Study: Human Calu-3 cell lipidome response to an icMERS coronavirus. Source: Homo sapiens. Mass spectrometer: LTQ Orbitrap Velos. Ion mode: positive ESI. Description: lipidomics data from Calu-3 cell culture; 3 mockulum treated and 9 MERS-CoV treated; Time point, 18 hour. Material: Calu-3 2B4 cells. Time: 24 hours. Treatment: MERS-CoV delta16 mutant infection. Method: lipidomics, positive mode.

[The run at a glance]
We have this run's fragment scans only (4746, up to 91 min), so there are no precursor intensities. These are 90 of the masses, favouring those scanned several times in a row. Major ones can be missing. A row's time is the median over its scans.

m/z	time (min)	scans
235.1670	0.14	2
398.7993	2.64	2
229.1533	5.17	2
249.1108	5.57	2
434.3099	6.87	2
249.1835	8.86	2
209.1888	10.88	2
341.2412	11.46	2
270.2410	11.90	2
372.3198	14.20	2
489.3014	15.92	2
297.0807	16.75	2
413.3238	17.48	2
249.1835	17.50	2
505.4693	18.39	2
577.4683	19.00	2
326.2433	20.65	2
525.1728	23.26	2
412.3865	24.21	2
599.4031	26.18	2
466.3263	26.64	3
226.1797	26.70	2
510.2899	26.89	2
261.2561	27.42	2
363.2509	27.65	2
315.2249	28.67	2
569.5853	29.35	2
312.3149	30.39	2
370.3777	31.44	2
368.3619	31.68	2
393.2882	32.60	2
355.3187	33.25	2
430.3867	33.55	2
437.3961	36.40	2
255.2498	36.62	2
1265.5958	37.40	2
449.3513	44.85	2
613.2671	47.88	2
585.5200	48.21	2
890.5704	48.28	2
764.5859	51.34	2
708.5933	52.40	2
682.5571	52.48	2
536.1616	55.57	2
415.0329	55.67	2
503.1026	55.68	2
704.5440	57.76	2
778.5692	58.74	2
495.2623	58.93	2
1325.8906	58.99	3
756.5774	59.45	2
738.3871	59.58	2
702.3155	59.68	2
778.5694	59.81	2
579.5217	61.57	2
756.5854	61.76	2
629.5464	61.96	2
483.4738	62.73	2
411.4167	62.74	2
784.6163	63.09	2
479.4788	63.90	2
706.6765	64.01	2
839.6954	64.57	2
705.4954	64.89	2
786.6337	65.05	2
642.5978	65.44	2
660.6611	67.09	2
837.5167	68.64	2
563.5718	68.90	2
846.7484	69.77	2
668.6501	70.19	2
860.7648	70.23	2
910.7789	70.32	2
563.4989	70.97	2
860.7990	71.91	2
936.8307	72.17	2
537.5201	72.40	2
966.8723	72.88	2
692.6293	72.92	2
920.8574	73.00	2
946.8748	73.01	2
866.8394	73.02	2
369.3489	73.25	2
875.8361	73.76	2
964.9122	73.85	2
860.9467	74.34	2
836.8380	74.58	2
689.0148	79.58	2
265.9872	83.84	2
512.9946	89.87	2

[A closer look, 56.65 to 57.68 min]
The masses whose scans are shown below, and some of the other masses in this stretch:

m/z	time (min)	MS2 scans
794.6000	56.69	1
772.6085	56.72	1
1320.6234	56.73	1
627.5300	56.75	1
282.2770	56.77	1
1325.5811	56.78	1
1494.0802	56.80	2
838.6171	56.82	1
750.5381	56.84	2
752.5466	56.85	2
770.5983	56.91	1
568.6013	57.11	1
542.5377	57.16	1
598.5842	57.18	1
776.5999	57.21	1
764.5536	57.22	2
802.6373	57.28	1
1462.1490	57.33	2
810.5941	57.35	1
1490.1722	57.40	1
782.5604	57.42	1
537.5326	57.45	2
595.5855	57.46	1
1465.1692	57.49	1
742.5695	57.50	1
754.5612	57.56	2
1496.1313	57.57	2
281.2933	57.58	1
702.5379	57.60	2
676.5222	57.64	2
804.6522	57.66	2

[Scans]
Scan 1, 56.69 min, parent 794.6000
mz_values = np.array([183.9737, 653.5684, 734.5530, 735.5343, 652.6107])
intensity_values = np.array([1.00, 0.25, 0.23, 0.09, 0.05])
Best ion formula, uncertain: C46H85NO7P+. A better scan would help confirm this. Some main peaks are unassigned, so the spectrum may be mixed.

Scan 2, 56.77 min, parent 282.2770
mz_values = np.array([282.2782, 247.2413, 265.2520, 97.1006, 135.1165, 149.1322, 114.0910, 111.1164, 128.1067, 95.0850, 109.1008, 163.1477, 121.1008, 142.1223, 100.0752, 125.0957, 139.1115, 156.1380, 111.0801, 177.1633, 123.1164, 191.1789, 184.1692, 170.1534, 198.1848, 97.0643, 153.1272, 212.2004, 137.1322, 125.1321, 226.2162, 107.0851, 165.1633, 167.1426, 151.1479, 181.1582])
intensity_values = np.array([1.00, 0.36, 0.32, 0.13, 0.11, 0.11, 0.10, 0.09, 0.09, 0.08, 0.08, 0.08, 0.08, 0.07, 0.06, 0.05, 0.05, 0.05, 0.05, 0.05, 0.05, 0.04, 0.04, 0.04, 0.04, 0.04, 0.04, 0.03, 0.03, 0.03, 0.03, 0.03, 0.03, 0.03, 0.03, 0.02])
Tentatively the lipid FA 18:1 amide (C18H35NO, [M+H]+). Confidence 0.61.
Assigned peaks: 95.0850 = C7H11+ (loss of C11H25NO); 97.0643 = C6H9O+ (loss of C12H27N); 97.1006 = C7H13+ (loss of C11H23NO); 100.0752 = C5H10NO+ (loss of C13H26); 107.0851 = C8H11+; 109.1008 = C8H13+ (loss of C10H23NO); 111.0801 = C7H11O+ (loss of C11H25N); 111.1164 = C8H15+ (loss of C10H21NO); 114.0910 = C6H12NO+ (loss of C12H24); 121.1008 = C9H13+; 123.1164 = C9H15+ (loss of C9H21NO); 125.0957 = C8H13O+ (loss of C10H23N); 125.1321 = C9H17+ (loss of C9H19NO); 128.1067 = C7H14NO+ (loss of C11H22); 135.1165 = C10H15+; 137.1322 = C10H17+ (loss of C8H19NO); 139.1115 = C9H15O+ (loss of C9H21N); 142.1223 = C8H16NO+ (loss of C10H20); 149.1322 = C11H17+; 151.1479 = C11H19+ (loss of C7H17NO); 153.1272 = C10H17O+ (loss of C8H19N); 156.1380 = C9H18NO+ (loss of C9H18); 165.1633 = C12H21+ (loss of C6H15NO); 167.1426 = C11H19O+ (loss of C7H17N); 170.1534 = C10H20NO+ (loss of C8H16); 181.1582 = C12H21O+ (loss of C6H15N); 184.1692 = C11H22NO+ (loss of C7H14); 198.1848 = C12H24NO+ (loss of C6H12); 212.2004 = C13H26NO+ (loss of C5H10); 226.2162 = C14H28NO+ (loss of C4H8); 247.2413 = C18H31+ (loss of H2O + NH3); 265.2520 = C18H33O+ (loss of NH3); 282.2782 = precursor

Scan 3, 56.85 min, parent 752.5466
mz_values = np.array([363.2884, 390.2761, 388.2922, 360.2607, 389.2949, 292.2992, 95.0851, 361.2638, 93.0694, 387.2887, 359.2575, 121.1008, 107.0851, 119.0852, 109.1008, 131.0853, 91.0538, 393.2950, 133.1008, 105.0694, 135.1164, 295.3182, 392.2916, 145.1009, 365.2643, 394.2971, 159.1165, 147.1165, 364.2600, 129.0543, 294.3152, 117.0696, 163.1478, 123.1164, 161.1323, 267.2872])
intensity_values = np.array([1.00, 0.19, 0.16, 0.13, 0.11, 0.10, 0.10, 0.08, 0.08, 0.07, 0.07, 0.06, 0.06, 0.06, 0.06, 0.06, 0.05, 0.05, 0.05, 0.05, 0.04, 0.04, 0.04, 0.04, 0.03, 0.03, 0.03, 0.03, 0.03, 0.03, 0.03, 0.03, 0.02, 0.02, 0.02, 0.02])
By mass alone: 131.0853 C10H11+, 121.1008 C9H13+, 119.0852 C9H11+, 109.1008 C8H13+, 107.0851 C8H11+, 95.0851 C7H11+, 93.0694 C7H9+, 91.0538 C7H7+. Formula: undetermined. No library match.

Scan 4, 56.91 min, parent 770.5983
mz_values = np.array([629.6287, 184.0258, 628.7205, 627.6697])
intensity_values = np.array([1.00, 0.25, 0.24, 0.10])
Best ion formula, uncertain: C44H85NO7P+. A better scan would help confirm this.

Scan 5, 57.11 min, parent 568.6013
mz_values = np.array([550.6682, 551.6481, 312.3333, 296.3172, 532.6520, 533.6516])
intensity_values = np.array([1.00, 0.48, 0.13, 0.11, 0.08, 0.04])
Reads as inorganic or metal-containing ion. Confidence 0.80.

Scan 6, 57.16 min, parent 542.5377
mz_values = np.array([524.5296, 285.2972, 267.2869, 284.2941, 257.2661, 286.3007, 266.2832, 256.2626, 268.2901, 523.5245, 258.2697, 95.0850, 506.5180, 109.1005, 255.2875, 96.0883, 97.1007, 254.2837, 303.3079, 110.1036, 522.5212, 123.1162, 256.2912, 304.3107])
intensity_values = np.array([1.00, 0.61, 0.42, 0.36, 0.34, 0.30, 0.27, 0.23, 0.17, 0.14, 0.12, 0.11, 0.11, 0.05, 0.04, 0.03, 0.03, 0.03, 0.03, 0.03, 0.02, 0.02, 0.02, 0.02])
Neutral losses: H2O to 524.5296, 2 H2O to 506.5180. By mass alone: 109.1005 C8H13+, 95.0850 C7H11+. Formula: undetermined. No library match.

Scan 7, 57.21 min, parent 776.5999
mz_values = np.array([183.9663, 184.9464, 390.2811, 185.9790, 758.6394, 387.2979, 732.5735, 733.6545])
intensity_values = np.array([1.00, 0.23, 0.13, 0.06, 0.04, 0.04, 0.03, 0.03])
Best ion formula, uncertain: C46H82NO8+. A better scan would help confirm this. Some main peaks are unassigned, so the spectrum may be mixed.

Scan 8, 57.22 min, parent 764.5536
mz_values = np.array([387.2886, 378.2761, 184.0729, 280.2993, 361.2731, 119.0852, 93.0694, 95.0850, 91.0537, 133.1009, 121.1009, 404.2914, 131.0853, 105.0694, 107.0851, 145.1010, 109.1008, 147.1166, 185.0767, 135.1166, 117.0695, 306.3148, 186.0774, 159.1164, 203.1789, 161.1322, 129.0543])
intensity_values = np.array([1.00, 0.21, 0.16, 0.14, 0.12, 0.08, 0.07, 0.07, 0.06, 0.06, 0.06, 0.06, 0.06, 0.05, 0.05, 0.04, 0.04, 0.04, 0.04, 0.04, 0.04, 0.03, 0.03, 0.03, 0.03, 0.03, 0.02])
Ion formula C44H79NO7P+; adduct and structure open. Confidence 1.00. Class: Glycerophospholipids.
Assigned peaks: 91.0537 = C7H7+; 93.0694 = C7H9+; 95.0850 = C7H11+; 105.0694 = C8H9+; 107.0851 = C8H11+; 109.1008 = C8H13+; 119.0852 = C9H11+; 121.1009 = C9H13+; 131.0853 = C10H11+; 133.1009 = C10H13+; 145.1010 = C11H13+; 147.1166 = C11H15+; 184.0729 = C5H15NO4P+; 280.2993 = C19H38N+; 361.2731 = C23H37O3+; 378.2761 = C19H41NO4P+; 387.2886 = C25H39O3+; 404.2914 = C21H43NO4P+

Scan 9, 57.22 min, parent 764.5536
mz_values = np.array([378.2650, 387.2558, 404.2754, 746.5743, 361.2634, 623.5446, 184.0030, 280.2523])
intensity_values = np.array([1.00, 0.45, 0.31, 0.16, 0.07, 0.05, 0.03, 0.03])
Ion formula C44H79NO7P+; adduct and structure open. A better scan would help confirm this.

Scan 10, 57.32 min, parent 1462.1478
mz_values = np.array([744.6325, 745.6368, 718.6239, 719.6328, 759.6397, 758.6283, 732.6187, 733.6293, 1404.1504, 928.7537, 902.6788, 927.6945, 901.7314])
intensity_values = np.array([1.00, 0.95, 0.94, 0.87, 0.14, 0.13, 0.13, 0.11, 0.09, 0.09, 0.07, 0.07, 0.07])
Best ion formula, uncertain: C80H164N2NaO14P2+. This ion alone may not settle the call. Some main peaks are unassigned, so the spectrum may be mixed.

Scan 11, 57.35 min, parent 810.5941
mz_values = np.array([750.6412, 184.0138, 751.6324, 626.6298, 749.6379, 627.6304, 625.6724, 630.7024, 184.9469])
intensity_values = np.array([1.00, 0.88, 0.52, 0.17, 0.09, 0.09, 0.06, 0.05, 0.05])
Best ion formula, uncertain: C46H85NO8P+. A better scan would help confirm this.

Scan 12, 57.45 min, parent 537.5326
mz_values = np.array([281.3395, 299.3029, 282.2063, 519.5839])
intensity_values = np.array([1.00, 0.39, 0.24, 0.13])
Best ion formula, uncertain: C34H69N2O2+. A better scan would help confirm this. Some main peaks are unassigned, so the spectrum may be mixed.

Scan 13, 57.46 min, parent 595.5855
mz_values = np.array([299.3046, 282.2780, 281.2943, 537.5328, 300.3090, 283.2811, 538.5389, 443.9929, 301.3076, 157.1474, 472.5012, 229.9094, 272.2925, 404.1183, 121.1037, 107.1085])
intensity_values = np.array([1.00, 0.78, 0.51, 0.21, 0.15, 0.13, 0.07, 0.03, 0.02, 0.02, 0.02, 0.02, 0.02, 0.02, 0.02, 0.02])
Candidate ion formulas, none certain: C36H75N4O2+, score 0.14. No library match.

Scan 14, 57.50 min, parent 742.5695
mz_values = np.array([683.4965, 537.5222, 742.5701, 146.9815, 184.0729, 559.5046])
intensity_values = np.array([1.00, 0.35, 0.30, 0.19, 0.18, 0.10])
Best ion formula, uncertain: C40H82NNaO7P+. Confidence 0.71.
Assigned peaks: 146.9815 = C2H5NaO4P+; 537.5222 = C35H69O3+; 683.4965 = C37H73NaO7P+ (loss of C3H9N); 742.5701 = precursor

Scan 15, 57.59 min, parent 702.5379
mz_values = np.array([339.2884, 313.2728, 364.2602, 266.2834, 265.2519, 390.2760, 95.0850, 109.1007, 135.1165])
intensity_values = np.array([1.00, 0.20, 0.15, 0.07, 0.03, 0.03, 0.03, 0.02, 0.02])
Ion C39H77NO7P+, likely [M+H]+ of C39H76NO7P; structure open. Confidence 0.98. Class: Glycerophospholipids.
Assigned peaks: 266.2834 = C18H36N+; 313.2728 = C19H37O3+; 339.2884 = C21H39O3+; 364.2602 = C18H39NO4P+

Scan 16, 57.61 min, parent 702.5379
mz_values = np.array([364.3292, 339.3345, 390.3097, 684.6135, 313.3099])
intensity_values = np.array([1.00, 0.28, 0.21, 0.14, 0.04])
Best ion formula, uncertain: C39H77NO7P+. A better scan would help confirm this. Some main peaks are unassigned, so the spectrum may be mixed.

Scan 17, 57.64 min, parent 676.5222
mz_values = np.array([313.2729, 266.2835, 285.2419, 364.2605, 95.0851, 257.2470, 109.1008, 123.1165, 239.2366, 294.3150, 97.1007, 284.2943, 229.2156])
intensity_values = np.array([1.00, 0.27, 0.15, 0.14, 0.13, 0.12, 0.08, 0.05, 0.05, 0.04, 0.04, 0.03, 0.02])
Ion C37H75NO7P+, likely [M+H]+ of C37H74NO7P; structure open. Confidence 0.99. Class: Glycerophospholipids.
Assigned peaks: 95.0851 = C7H11+; 97.1007 = C7H13+; 109.1008 = C8H13+; 123.1165 = C9H15+; 239.2366 = C16H31O+; 257.2470 = C16H33O2+; 266.2835 = C18H36N+; 285.2419 = C17H33O3+; 294.3150 = C20H40N+; 313.2729 = C19H37O3+; 364.2605 = C18H39NO4P+

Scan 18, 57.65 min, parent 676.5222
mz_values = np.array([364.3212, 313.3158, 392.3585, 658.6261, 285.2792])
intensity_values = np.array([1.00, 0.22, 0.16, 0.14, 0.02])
Tentatively the lipid PC O-29:1 (C37H74NO7P, [M+H]+). A better scan would help confirm this. Confidence 0.68.
Assigned peaks: 364.3212 = C23H42NO2+

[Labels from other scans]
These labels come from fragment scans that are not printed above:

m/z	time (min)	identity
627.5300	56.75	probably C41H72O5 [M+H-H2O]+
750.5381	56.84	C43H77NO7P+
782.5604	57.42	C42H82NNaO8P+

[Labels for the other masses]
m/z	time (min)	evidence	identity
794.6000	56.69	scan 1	tentatively C46H85NO7P+ (the spectrum may be mixed)
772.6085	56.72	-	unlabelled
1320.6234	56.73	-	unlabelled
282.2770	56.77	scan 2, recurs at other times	tentatively FA 18:1 amide, C18H35NO [M+H]+, usually a lab contaminant (perhaps background, or a peak's tail)
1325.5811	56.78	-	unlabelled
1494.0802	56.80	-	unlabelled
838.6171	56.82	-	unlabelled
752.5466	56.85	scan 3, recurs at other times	unlabelled (perhaps background, or a peak's tail)
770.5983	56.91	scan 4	tentatively C44H85NO7P+
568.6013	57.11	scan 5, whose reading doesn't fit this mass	unlabelled
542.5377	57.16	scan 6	unlabelled
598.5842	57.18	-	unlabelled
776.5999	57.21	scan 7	tentatively C46H82NO8+ (the spectrum may be mixed)
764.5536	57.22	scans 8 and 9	C44H79NO7P+
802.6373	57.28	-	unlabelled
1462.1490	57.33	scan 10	tentatively C80H164N2NaO14P2+ (the spectrum may be mixed)
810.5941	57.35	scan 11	tentatively C46H85NO8P+
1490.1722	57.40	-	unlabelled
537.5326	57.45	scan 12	tentatively C34H69N2O2+ (the spectrum may be mixed)
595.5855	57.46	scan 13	unlabelled
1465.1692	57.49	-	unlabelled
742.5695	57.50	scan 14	tentatively C40H82NNaO7P+
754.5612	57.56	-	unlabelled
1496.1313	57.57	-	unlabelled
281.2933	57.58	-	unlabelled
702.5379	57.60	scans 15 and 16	probably C39H76NO7P [M+H]+
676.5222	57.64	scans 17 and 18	tentatively PC O-29:1, C37H74NO7P [M+H]+
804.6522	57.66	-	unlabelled